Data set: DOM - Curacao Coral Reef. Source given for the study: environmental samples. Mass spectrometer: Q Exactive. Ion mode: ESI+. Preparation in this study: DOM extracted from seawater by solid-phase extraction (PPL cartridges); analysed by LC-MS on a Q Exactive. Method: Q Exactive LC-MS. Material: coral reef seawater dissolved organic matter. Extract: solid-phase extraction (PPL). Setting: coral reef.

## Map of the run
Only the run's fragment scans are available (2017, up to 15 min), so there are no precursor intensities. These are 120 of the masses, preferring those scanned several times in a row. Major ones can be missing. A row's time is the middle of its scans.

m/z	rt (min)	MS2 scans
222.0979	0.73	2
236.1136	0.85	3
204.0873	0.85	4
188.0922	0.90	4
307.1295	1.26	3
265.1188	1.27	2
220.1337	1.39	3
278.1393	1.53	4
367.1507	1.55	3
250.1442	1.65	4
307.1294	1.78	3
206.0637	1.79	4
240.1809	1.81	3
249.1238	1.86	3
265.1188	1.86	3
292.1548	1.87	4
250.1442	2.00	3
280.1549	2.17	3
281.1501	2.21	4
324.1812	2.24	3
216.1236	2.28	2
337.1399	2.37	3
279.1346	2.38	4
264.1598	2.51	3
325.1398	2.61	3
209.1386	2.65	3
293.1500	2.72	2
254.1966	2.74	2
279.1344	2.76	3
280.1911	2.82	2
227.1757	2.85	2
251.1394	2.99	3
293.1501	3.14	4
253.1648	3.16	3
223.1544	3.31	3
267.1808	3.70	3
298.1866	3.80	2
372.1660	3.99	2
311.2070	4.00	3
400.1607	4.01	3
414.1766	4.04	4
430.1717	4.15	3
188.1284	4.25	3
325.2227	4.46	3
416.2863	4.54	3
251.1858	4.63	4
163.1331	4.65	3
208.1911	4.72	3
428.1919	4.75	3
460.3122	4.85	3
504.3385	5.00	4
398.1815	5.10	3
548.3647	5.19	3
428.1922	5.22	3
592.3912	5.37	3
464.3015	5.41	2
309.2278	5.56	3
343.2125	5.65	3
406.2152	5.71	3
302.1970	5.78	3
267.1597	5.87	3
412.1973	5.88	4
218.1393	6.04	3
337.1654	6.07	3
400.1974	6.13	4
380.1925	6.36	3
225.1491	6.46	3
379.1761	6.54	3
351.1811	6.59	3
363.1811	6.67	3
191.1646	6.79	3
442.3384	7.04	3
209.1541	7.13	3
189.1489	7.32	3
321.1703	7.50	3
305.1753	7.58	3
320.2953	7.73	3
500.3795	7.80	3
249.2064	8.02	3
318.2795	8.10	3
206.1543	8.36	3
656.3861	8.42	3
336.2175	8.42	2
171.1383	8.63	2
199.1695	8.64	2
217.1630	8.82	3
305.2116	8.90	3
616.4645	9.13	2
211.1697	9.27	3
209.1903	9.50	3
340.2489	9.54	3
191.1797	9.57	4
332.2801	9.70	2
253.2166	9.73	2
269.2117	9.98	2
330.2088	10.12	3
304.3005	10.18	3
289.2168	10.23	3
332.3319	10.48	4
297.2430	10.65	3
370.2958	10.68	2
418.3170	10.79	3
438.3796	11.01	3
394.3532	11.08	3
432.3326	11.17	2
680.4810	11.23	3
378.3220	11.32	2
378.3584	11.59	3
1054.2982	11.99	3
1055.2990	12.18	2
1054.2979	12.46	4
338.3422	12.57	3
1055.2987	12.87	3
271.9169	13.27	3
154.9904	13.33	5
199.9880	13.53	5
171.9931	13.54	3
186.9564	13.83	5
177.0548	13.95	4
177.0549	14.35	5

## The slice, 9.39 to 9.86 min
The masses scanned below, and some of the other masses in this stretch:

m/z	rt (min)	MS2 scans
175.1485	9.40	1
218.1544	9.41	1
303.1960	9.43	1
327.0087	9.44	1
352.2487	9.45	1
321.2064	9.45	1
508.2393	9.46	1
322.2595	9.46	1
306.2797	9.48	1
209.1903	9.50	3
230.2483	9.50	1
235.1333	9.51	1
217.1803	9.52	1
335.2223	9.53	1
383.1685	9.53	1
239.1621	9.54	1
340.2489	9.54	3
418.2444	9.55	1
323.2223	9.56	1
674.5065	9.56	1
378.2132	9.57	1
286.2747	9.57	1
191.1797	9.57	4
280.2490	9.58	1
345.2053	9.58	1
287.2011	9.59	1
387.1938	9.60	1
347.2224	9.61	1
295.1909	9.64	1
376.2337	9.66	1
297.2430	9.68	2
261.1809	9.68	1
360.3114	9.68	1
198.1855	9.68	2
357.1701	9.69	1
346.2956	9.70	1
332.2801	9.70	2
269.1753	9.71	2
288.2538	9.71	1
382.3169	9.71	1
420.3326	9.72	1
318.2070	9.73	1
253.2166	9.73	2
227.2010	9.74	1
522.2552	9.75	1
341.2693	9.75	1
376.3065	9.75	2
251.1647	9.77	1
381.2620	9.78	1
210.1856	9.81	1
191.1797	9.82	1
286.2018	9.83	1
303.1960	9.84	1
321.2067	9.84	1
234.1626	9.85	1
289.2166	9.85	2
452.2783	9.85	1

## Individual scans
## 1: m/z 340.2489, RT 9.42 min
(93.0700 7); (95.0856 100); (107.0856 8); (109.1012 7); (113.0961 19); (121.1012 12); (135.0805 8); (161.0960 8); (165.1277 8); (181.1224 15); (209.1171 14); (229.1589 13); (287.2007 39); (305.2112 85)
The ion is C19H34NO4+. (p = 1.00).
Fragment ions: 93.0700 C7H9+ | 95.0856 C7H11+ | 107.0856 C8H11+ | 109.1012 C8H13+ | 113.0961 C7H13O+ | 121.1012 C9H13+ | 135.0805 C9H11O+ | 161.0960 C11H13O+ | 165.1277 C11H17O+ (C8H17NO3 lost) | 181.1224 C11H17O2+ (C8H17NO2 lost) | 209.1171 C12H17O3+ (C7H17NO lost) | 229.1589 C16H21O+ | 287.2007 C19H27O2+ (2 H2O + NH3 lost) | 305.2112 C19H29O3+ (H2O + NH3 lost)

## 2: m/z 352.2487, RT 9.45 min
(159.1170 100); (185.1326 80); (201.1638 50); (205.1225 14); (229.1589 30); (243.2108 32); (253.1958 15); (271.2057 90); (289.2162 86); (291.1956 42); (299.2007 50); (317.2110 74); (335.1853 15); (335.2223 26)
Likely formula C20H30O4 ([M+NH4]+, ion C20H34NO4+). (p = 0.99).
Fragment ions: 159.1170 C12H15+ (C8H19NO4 lost) | 185.1326 C14H17+ | 201.1638 C15H21+ (C5H13NO4 lost) | 205.1225 C13H17O2+ (C7H17NO2 lost) | 243.2108 C18H27+ (C2H7NO4 lost) | 253.1958 C19H25+ | 271.2057 C19H27O+ | 289.2162 C19H29O2+ (CH5NO2 lost) | 291.1956 C18H27O3+ (C2H7NO lost) | 299.2007 C20H27O2+ (2 H2O + NH3 lost) | 317.2110 C20H29O3+ (H2O + NH3 lost) | 335.2223 C20H31O4+ (NH3 lost)

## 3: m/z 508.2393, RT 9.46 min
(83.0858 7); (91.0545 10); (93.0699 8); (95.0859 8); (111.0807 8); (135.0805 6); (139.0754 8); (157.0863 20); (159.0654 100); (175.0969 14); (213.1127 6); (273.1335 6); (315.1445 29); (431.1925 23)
Likely formula C22H34O12 ([M+NH4]+, ion C22H38NO12+). (p = 0.98).
Fragment ions: 83.0858 C6H11+ | 91.0545 C7H7+ | 93.0699 C7H9+ | 95.0859 C7H11+ | 111.0807 C7H11O+ | 135.0805 C9H11O+ | 139.0754 C8H11O2+ | 157.0863 C8H13O3+ | 159.0654 C7H11O4+ | 175.0969 C8H15O4+ | 213.1127 C11H17O4+ | 273.1335 C13H21O6+ | 315.1445 C15H23O7+ (C7H15NO5 lost) | 431.1925 C20H31O10+ (C2H7NO2 lost)

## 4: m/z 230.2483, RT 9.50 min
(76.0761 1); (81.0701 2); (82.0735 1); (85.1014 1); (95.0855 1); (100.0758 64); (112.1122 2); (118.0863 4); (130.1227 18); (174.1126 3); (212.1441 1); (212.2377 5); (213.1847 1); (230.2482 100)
The ion is C14H32NO+.

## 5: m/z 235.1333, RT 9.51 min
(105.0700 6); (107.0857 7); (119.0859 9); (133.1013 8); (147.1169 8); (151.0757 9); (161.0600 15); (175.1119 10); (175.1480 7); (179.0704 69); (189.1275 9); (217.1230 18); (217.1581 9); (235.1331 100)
The ion is C14H19O3+. (p = 1.00).
Fragment ions: 105.0700 C8H9+ (C6H10O3 lost) | 107.0857 C8H11+ (C6H8O3 lost) | 119.0859 C9H11+ (C5H8O3 lost) | 133.1013 C10H13+ (C4H6O3 lost) | 147.1169 C11H15+ (C3H4O3 lost) | 151.0757 C9H11O2+ (C5H8O lost) | 161.0600 C10H9O2+ (C4H10O lost) | 175.1119 C12H15O+ (C2H4O2 lost) | 179.0704 C10H11O3+ (C4H8 lost) | 189.1275 C13H17O+ (CH2O2 lost) | 217.1230 C14H17O2+ (H2O lost) | 235.1331 C14H19O3+ precursor

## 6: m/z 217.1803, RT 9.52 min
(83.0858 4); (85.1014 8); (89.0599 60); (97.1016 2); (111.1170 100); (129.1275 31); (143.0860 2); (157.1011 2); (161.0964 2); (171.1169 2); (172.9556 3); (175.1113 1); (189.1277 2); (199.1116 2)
Likely formula C12H24O3 ([M+H]+, ion C12H25O3+). (p = 0.97).
Fragment ions: 83.0858 C6H11+ (C6H14O3 lost) | 85.1014 C6H13+ (C6H12O3 lost) | 111.1170 C8H15+ (C4H10O3 lost) | 129.1275 C8H17O+ (C4H8O2 lost)

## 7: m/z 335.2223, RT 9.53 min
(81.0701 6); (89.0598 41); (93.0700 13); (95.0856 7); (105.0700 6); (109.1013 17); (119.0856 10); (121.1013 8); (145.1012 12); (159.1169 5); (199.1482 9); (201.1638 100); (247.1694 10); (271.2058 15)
Appears at about the same time as scan 2, and the two masses fit one molecule, C20H30O4, as [M+NH4]+ there and [M+H]+ here. That would make the ion C20H31O4+.
Fragment ions: 81.0701 C6H9+ | 93.0700 C7H9+ | 95.0856 C7H11+ | 105.0700 C8H9+ | 109.1013 C8H13+ | 119.0856 C9H11+ | 121.1013 C9H13+ | 145.1012 C11H13+ (C9H18O4 lost) | 159.1169 C12H15+ (C8H16O4 lost) | 199.1482 C15H19+ (C5H12O4 lost) | 201.1638 C15H21+ (C5H10O4 lost) | 247.1694 C16H23O2+ (C4H8O2 lost) | 271.2058 C19H27O+ (CH2O2 + H2O lost)

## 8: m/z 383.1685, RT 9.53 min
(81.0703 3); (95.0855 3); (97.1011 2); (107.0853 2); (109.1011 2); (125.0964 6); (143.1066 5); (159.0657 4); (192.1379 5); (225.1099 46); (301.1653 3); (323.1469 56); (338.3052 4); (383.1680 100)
Ion formula probably C17H28NaO8+. (p = 0.81).
Fragment ions: 81.0703 C6H9+ | 95.0855 C7H11+ | 107.0853 C8H11+ | 109.1011 C8H13+ | 125.0964 C8H13O+ | 143.1066 C8H15O2+ | 159.0657 C7H11O4+ | 225.1099 C10H18NaO4+ (C7H10O4 lost) | 301.1653 C15H25O6+ (C2H3NaO2 lost) | 323.1469 C15H24NaO6+ (C2H4O2 lost) | 383.1680 C17H28NaO8+ precursor

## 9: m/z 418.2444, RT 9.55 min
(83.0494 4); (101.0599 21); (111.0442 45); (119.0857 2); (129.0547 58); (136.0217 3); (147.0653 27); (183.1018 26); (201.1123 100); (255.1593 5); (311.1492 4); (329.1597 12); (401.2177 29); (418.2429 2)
The ion is C20H36NO8+. (p = 1.00).
Fragment ions: 83.0494 C5H7O+ | 101.0599 C5H9O2+ | 111.0442 C6H7O2+ | 129.0547 C6H9O3+ | 147.0653 C6H11O4+ | 183.1018 C10H15O3+ | 201.1123 C10H17O4+ | 255.1593 C14H23O4+ (C6H13NO4 lost) | 329.1597 C16H25O7+ (C4H11NO lost) | 401.2177 C20H33O8+ (NH3 lost) | 418.2429 C20H36NO8+ precursor

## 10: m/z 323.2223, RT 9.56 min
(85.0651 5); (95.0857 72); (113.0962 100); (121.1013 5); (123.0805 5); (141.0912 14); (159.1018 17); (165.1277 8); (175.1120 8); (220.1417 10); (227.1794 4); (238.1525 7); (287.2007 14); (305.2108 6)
The ion is C19H31O4+. (p = 0.99).
Fragment ions: 85.0651 C5H9O+ | 95.0857 C7H11+ | 113.0962 C7H13O+ | 121.1013 C9H13+ | 123.0805 C8H11O+ | 141.0912 C8H13O2+ (C11H18O2 lost) | 159.1018 C8H15O3+ (C11H16O lost) | 165.1277 C11H17O+ (C8H14O3 lost) | 175.1120 C12H15O+ (C7H16O3 lost) | 227.1794 C17H23+ | 287.2007 C19H27O2+ (2 H2O lost) | 305.2108 C19H29O3+ (H2O lost)

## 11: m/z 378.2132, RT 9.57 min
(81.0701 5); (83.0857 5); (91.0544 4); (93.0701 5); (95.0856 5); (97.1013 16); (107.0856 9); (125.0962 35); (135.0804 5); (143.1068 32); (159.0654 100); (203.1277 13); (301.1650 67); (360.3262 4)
Likely formula C17H28O8 ([M+NH4]+, ion C17H32NO8+). (p = 0.99).
Fragment ions: 81.0701 C6H9+ | 83.0857 C6H11+ | 91.0544 C7H7+ | 93.0701 C7H9+ | 95.0856 C7H11+ | 97.1013 C7H13+ | 107.0856 C8H11+ | 125.0962 C8H13O+ | 135.0804 C9H11O+ | 143.1068 C8H15O2+ | 159.0654 C7H11O4+ | 203.1277 C10H19O4+ (C7H13NO4 lost) | 301.1650 C15H25O6+ (C2H7NO2 lost)

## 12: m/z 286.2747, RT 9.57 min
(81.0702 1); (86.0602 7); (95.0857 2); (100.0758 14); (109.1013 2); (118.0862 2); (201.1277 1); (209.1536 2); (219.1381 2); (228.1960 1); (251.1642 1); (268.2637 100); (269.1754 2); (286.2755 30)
Likely formula C17H35NO2 ([M+H]+, ion C17H36NO2+). (p = 0.88).
Fragment ions: 86.0602 C4H8NO+ | 100.0758 C5H10NO+ (C12H26O lost) | 268.2637 C17H34NO+ (H2O lost) | 286.2755 C17H36NO2+ precursor

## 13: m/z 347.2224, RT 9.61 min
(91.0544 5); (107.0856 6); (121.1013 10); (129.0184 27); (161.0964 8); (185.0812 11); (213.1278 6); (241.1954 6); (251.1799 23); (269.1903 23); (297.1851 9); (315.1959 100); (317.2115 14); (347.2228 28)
Likely formula C21H30O4 ([M+H]+, ion C21H31O4+). (p = 0.95).
Fragment ions: 91.0544 C7H7+ | 107.0856 C8H11+ | 121.1013 C9H13+ | 129.0184 C5H5O4+ | 161.0964 C11H13O+ (C10H18O3 lost) | 185.0812 C9H13O4+ (C12H18 lost) | 213.1278 C15H17O+ (C6H14O3 lost) | 241.1954 C18H25+ (C3H6O4 lost) | 251.1799 C19H23+ | 269.1903 C19H25O+ (C2H6O3 lost) | 297.1851 C20H25O2+ | 315.1959 C20H27O3+ (CH4O lost) | 317.2115 C20H29O3+ (CH2O lost) | 347.2228 C21H31O4+ precursor

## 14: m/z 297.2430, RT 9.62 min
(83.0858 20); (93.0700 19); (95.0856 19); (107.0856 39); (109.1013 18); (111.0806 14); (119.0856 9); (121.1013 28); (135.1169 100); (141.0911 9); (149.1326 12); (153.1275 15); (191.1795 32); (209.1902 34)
The ion is C18H33O3+. (p = 1.00).
Fragment ions: 83.0858 C6H11+ | 93.0700 C7H9+ | 95.0856 C7H11+ | 107.0856 C8H11+ (C10H22O3 lost) | 109.1013 C8H13+ (C10H20O3 lost) | 111.0806 C7H11O+ (C11H22O2 lost) | 119.0856 C9H11+ | 121.1013 C9H13+ (C9H20O3 lost) | 135.1169 C10H15+ (C8H18O3 lost) | 141.0911 C8H13O2+ (C10H20O lost) | 149.1326 C11H17+ (C7H16O3 lost) | 153.1275 C10H17O+ (C8H16O2 lost) | 191.1795 C14H23+ (C4H10O3 lost) | 209.1902 C14H25O+ (C4H8O2 lost)

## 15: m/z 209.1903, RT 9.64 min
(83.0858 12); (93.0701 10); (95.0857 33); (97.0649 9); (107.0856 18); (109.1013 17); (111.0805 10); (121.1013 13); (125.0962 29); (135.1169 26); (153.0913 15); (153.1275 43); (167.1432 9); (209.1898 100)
The ion is C14H25O+. (p = 1.00).
Fragment ions: 83.0858 C6H11+ (C8H14O lost) | 93.0701 C7H9+ (C7H16O lost) | 95.0857 C7H11+ (C7H14O lost) | 97.0649 C6H9O+ (C8H16 lost) | 107.0856 C8H11+ (C6H14O lost) | 109.1013 C8H13+ (C6H12O lost) | 111.0805 C7H11O+ (C7H14 lost) | 121.1013 C9H13+ (C5H12O lost) | 125.0962 C8H13O+ (C6H12 lost) | 135.1169 C10H15+ (C4H10O lost) | 153.1275 C10H17O+ (C4H8 lost) | 167.1432 C11H19O+ (C3H6 lost) | 209.1898 C14H25O+ precursor

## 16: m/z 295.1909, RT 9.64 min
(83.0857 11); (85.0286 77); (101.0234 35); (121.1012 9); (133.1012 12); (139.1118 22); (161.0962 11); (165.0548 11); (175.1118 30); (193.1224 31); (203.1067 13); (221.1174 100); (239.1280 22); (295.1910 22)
Likely formula C17H26O4 ([M+H]+, ion C17H27O4+). (p = 0.86).
Fragment ions: 83.0857 C6H11+ | 85.0286 C4H5O2+ | 101.0234 C4H5O3+ (C13H22O lost) | 121.1012 C9H13+ (C8H14O4 lost) | 133.1012 C10H13+ (C7H14O4 lost) | 139.1118 C9H15O+ (C8H12O3 lost) | 161.0962 C11H13O+ (C6H14O3 lost) | 165.0548 C9H9O3+ (C8H18O lost) | 175.1118 C12H15O+ (C5H12O3 lost) | 193.1224 C12H17O2+ (C5H10O2 lost) | 221.1174 C13H17O3+ (C4H10O lost) | 239.1280 C13H19O4+ (C4H8 lost) | 295.1910 C17H27O4+ precursor

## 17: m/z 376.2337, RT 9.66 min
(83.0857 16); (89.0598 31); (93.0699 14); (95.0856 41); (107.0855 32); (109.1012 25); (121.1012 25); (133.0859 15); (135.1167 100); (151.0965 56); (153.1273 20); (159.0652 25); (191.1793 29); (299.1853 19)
Ion formula probably C18H34NO7+. (p = 0.84).
Fragment ions: 83.0857 C6H11+ | 89.0598 C4H9O2+ | 93.0699 C7H9+ | 95.0856 C7H11+ | 107.0855 C8H11+ | 109.1012 C8H13+ | 121.1012 C9H13+ | 133.0859 C6H13O3+ | 135.1167 C10H15+ | 151.0965 C6H15O4+ | 153.1273 C10H17O+ | 159.0652 C7H11O4+ | 191.1793 C14H23+ (C4H11NO7 lost) | 299.1853 C16H27O5+ (C2H7NO2 lost)

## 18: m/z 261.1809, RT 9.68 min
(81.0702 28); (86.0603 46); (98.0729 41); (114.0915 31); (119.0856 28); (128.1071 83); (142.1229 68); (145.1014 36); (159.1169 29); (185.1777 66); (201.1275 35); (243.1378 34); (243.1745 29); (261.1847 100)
Candidate ion formulas, none certain: C12H25N2O4+ 0.13. Low-mass fragments fit 142.1229 C8H16NO+, 128.1071 C7H14NO+, 114.0915 C6H12NO+, 86.0603 C4H8NO+, 81.0702 C6H9+.

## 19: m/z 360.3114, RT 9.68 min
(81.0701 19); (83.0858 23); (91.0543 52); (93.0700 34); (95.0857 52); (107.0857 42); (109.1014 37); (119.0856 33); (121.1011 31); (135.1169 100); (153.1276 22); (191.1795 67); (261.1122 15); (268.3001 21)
Ion formula probably C20H42NO4+. (p = 0.58).
Fragment ions: 81.0701 C6H9+ | 83.0858 C6H11+ | 91.0543 C7H7+ | 93.0700 C7H9+ | 95.0857 C7H11+ | 107.0857 C8H11+ | 109.1014 C8H13+ | 119.0856 C9H11+ | 121.1011 C9H13+ | 135.1169 C10H15+ | 153.1276 C10H17O+ | 191.1795 C14H23+ | 268.3001 C18H38N+ (C2H4O4 lost)

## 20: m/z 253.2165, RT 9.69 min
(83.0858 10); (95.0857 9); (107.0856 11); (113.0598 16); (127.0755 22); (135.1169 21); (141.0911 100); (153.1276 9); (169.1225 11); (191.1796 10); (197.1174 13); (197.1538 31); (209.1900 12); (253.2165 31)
The ion is C16H29O2+. (p = 0.98).
Fragment ions: 83.0858 C6H11+ (C10H18O2 lost) | 95.0857 C7H11+ (C9H18O2 lost) | 107.0856 C8H11+ (C8H18O2 lost) | 113.0598 C6H9O2+ (C10H20 lost) | 127.0755 C7H11O2+ (C9H18 lost) | 135.1169 C10H15+ (C6H14O2 lost) | 141.0911 C8H13O2+ (C8H16 lost) | 153.1276 C10H17O+ (C6H12O lost) | 169.1225 C10H17O2+ (C6H12 lost) | 191.1796 C14H23+ (C2H6O2 lost) | 197.1538 C12H21O2+ (C4H8 lost) | 209.1900 C14H25O+ (C2H4O lost) | 253.2165 C16H29O2+ precursor

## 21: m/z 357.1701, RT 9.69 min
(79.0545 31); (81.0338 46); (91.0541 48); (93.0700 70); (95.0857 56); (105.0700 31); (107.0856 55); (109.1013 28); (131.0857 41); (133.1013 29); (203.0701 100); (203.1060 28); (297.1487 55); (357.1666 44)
The ion is C21H25O5+. (p = 1.00).
Fragment ions: 79.0545 C6H7+ | 81.0338 C5H5O+ | 91.0541 C7H7+ | 93.0700 C7H9+ | 95.0857 C7H11+ | 105.0700 C8H9+ | 107.0856 C8H11+ | 109.1013 C8H13+ | 131.0857 C10H11+ | 133.1013 C10H13+ | 203.0701 C12H11O3+ (C9H14O2 lost) | 203.1060 C13H15O2+ (C8H10O3 lost) | 297.1487 C19H21O3+ (C2H4O2 lost) | 357.1666 C21H25O5+ precursor

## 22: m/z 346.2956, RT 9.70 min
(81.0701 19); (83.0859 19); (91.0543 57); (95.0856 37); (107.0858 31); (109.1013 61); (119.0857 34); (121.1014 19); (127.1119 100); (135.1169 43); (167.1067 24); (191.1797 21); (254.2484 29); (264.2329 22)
Ion formula probably C19H40NO4+. (p = 0.79).
Fragment ions: 81.0701 C6H9+ | 83.0859 C6H11+ | 91.0543 C7H7+ | 95.0856 C7H11+ | 107.0858 C8H11+ | 109.1013 C8H13+ | 119.0857 C9H11+ | 121.1014 C9H13+ | 127.1119 C8H15O+ | 135.1169 C10H15+ | 167.1067 C10H15O2+ | 254.2484 C16H32NO+ (C3H8O3 lost) | 264.2329 C17H30NO+

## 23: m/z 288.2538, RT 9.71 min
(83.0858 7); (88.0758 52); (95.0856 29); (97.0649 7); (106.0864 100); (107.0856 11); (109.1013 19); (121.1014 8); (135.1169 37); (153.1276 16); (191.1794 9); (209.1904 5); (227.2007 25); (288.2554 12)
The ion is C16H34NO3+. (p = 1.00).
Ranked candidates for C16H33NO3 [M+H]+: 0.12 Lauryl diethanolamide, CCCCCCCCCCCC(=O)N(CCO)CCO | 0.03 N-(1,3-dihydroxy-2-methylpropan-2-yl)dodecanamide, CCCCCCCCCCCC(=O)NC(C)(CO)CO | 0.85 none of these
Fragment ions: 83.0858 C6H11+ | 88.0758 C4H10NO+ | 95.0856 C7H11+ | 97.0649 C6H9O+ | 106.0864 C4H12NO2+ (C12H22O lost) | 107.0856 C8H11+ | 109.1013 C8H13+ | 121.1014 C9H13+ | 135.1169 C10H15+ | 153.1276 C10H17O+ | 191.1794 C14H23+ | 209.1904 C14H25O+ | 227.2007 C14H27O2+ (C2H7NO lost) | 288.2554 C16H34NO3+ precursor

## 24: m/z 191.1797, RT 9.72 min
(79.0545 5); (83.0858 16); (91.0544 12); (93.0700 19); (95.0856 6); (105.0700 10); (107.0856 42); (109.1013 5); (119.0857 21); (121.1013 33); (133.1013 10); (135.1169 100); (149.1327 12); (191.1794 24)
The ion is C14H23+. Possibly formed in the source. (p = 1.00).
Fragment ions: 79.0545 C6H7+ (C8H16 lost) | 83.0858 C6H11+ (C8H12 lost) | 91.0544 C7H7+ (C7H16 lost) | 93.0700 C7H9+ (C7H14 lost) | 95.0856 C7H11+ (C7H12 lost) | 105.0700 C8H9+ (C6H14 lost) | 107.0856 C8H11+ (C6H12 lost) | 109.1013 C8H13+ (C6H10 lost) | 119.0857 C9H11+ (C5H12 lost) | 121.1013 C9H13+ (C5H10 lost) | 133.1013 C10H13+ (C4H10 lost) | 135.1169 C10H15+ (C4H8 lost) | 149.1327 C11H17+ (C3H6 lost) | 191.1794 C14H23+ precursor

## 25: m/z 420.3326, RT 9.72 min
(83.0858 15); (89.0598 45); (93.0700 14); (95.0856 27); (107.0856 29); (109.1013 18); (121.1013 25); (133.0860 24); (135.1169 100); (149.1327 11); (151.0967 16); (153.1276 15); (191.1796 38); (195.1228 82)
Likely formula C22H42O6 ([M+NH4]+, ion C22H46NO6+). (p = 0.91).
Fragment ions: 83.0858 C6H11+ | 93.0700 C7H9+ | 95.0856 C7H11+ | 107.0856 C8H11+ | 109.1013 C8H13+ | 121.1013 C9H13+ | 135.1169 C10H15+ | 149.1327 C11H17+ | 151.0967 C6H15O4+ | 153.1276 C10H17O+ | 191.1796 C14H23+ | 195.1228 C8H19O5+

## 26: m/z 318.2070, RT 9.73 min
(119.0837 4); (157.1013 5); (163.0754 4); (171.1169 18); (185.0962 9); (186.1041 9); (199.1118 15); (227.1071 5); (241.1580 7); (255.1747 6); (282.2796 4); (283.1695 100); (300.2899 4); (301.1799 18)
Likely formula C19H24O3 ([M+NH4]+, ion C19H28NO3+). (p = 0.99).
Fragment ions: 157.1013 C12H13+ (C7H15NO3 lost) | 163.0754 C10H11O2+ (C9H17NO lost) | 171.1169 C13H15+ (C6H13NO3 lost) | 185.0962 C13H13O+ (C6H15NO2 lost) | 199.1118 C14H15O+ (C5H13NO2 lost) | 241.1580 C17H21O+ (C2H7NO2 lost) | 255.1747 C18H23O+ (CH5NO2 lost) | 283.1695 C19H23O2+ (H2O + NH3 lost) | 301.1799 C19H25O3+ (NH3 lost)

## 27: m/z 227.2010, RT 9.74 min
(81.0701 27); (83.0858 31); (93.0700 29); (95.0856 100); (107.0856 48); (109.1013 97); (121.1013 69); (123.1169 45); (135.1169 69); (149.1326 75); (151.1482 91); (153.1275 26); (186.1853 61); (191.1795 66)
The ion is C14H27O2+. (p = 1.00).
Fragment ions: 81.0701 C6H9+ (C8H18O2 lost) | 83.0858 C6H11+ (C8H16O2 lost) | 93.0700 C7H9+ | 95.0856 C7H11+ (C7H16O2 lost) | 107.0856 C8H11+ | 109.1013 C8H13+ (C6H14O2 lost) | 121.1013 C9H13+ | 123.1169 C9H15+ (C5H12O2 lost) | 149.1326 C11H17+ | 151.1482 C11H19+ (C3H8O2 lost) | 153.1275 C10H17O+ (C4H10O lost) | 191.1795 C14H23+ (2 H2O lost)

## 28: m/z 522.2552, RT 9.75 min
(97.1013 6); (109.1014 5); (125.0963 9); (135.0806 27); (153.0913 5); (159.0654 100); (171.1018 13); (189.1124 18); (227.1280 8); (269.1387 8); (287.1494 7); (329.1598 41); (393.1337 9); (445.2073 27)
Likely formula C23H36O12 ([M+NH4]+, ion C23H40NO12+). (p = 0.99).
Fragment ions: 97.1013 C7H13+ | 109.1014 C8H13+ | 125.0963 C8H13O+ | 135.0806 C9H11O+ | 153.0913 C9H13O2+ | 159.0654 C7H11O4+ | 171.1018 C9H15O3+ | 189.1124 C9H17O4+ | 227.1280 C12H19O4+ | 269.1387 C14H21O5+ | 287.1494 C14H23O6+ | 329.1598 C16H25O7+ (C7H15NO5 lost) | 445.2073 C21H33O10+ (C2H7NO2 lost)

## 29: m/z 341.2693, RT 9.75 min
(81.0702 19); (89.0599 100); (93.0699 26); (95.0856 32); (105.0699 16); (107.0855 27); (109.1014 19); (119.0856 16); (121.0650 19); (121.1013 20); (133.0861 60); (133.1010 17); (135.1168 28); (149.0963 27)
Tentatively 3-[(Z)-tetradec-9-enoyl]oxyhexanoic acid, CCCCC=CCCCCCCCC(=O)OC(CCC)CC(=O)O or a related isomer (C20H36O4, [M+H]+). (p = 0.52).
Ranked candidates for C20H36O4 [M+H]+: 0.19 3-[(Z)-tetradec-9-enoyl]oxyhexanoic acid, CCCCC=CCCCCCCCC(=O)OC(CCC)CC(=O)O | 0.81 none of these
Fragment ions: 81.0702 C6H9+ | 93.0699 C7H9+ | 95.0856 C7H11+ | 105.0699 C8H9+ | 107.0855 C8H11+ | 109.1014 C8H13+ | 119.0856 C9H11+ | 121.0650 C8H9O+ | 121.1013 C9H13+ | 133.1010 C10H13+ | 135.1168 C10H15+ | 149.0963 C10H13O+

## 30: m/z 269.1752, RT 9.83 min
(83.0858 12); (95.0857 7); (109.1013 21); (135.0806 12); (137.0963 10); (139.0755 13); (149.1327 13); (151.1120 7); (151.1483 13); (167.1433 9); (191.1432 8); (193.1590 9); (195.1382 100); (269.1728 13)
The ion is C15H25O4+. (p = 1.00).
Fragment ions: 83.0858 C6H11+ (C9H14O4 lost) | 95.0857 C7H11+ (C8H14O4 lost) | 109.1013 C8H13+ (C7H12O4 lost) | 135.0806 C9H11O+ (C6H14O3 lost) | 137.0963 C9H13O+ (C6H12O3 lost) | 139.0755 C8H11O2+ (C7H14O2 lost) | 149.1327 C11H17+ (C4H8O4 lost) | 151.1120 C10H15O+ (C5H10O3 lost) | 151.1483 C11H19+ (C4H6O4 lost) | 167.1433 C11H19O+ (C4H6O3 lost) | 191.1432 C13H19O+ (C2H6O3 lost) | 193.1590 C13H21O+ (C2H4O3 lost) | 195.1382 C12H19O2+ (C3H6O2 lost) | 269.1728 C15H25O4+ precursor

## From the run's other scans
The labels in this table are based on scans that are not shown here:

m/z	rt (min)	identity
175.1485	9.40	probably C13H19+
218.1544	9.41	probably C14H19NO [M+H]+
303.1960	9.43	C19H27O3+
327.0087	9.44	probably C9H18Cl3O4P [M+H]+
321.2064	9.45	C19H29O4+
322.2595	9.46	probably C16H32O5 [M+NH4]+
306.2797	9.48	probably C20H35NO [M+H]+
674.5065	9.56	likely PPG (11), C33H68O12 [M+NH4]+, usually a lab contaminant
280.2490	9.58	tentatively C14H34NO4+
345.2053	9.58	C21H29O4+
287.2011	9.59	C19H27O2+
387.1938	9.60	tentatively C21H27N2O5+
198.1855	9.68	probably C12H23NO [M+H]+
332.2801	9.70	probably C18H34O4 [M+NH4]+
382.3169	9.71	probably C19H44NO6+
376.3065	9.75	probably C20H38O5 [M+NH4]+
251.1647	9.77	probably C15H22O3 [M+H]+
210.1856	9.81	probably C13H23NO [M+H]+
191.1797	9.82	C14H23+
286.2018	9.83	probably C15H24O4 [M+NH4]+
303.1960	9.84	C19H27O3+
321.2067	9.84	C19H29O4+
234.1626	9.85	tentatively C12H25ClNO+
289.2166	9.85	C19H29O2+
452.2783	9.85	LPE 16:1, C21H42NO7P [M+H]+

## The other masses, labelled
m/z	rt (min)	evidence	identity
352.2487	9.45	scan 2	probably C20H30O4 [M+NH4]+
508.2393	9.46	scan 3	probably C22H34O12 [M+NH4]+
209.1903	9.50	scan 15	C14H25O+
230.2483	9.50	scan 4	probably C14H32NO+
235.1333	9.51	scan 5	C14H19O3+
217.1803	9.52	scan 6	probably C12H24O3 [M+H]+
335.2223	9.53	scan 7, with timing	probably [M+H]+ of the molecule that gives 352.2487 (C20H30O4)
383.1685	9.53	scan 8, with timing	probably [M+Na]+ of the molecule that gives 378.2132 (C17H28O8)
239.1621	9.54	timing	probably [M+Na]+ of the molecule that gives 217.1803 (C12H24O3)
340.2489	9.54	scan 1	C19H34NO4+
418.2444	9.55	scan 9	C20H36NO8+
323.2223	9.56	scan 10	C19H31O4+
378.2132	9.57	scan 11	probably C17H28O8 [M+NH4]+
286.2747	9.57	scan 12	probably C17H35NO2 [M+H]+
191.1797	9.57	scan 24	C14H23+
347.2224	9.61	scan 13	probably C21H30O4 [M+H]+
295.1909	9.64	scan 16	probably C17H26O4 [M+H]+
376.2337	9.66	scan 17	tentatively C18H34NO7+
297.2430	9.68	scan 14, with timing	probably [M+H-H2O]+ of the molecule that gives 332.2801 (C18H34O4)
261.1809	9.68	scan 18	unlabelled
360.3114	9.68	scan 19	tentatively C20H42NO4+
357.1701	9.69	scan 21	C21H25O5+
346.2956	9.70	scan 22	tentatively C19H40NO4+
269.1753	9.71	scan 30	C15H25O4+
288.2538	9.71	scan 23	C16H34NO3+
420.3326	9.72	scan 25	probably C22H42O6 [M+NH4]+
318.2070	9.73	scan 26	probably C19H24O3 [M+NH4]+
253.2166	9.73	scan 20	C16H29O2+
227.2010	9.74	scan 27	C14H27O2+
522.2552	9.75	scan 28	probably C23H36O12 [M+NH4]+
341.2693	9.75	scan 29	tentatively 3-[(Z)-tetradec-9-enoyl]oxyhexanoic acid or an isomer, C20H36O4 [M+H]+
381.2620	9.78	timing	probably [M+Na]+ of the molecule that gives 376.3065 (C20H38O5)

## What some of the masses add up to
- At 9.45 min, 2 masses probably come from one molecule, C20H30O4: 352.2487 [M+NH4]+ and 335.2223 [M+H]+.
- At 9.52 min, 2 masses probably come from one molecule, C12H24O3: 217.1803 [M+H]+ and 239.1621 [M+Na]+.
- At 9.57 min, 2 masses probably come from one molecule, C17H28O8: 378.2132 [M+NH4]+ and 383.1685 [M+Na]+.
- At 9.70 min, 2 masses probably come from one molecule, C18H34O4: 332.2801 [M+NH4]+ and 297.2430 [M+H-H2O]+.
- At 9.75 min, 2 masses probably come from one molecule, C20H38O5: 376.3065 [M+NH4]+ and 381.2620 [M+Na]+.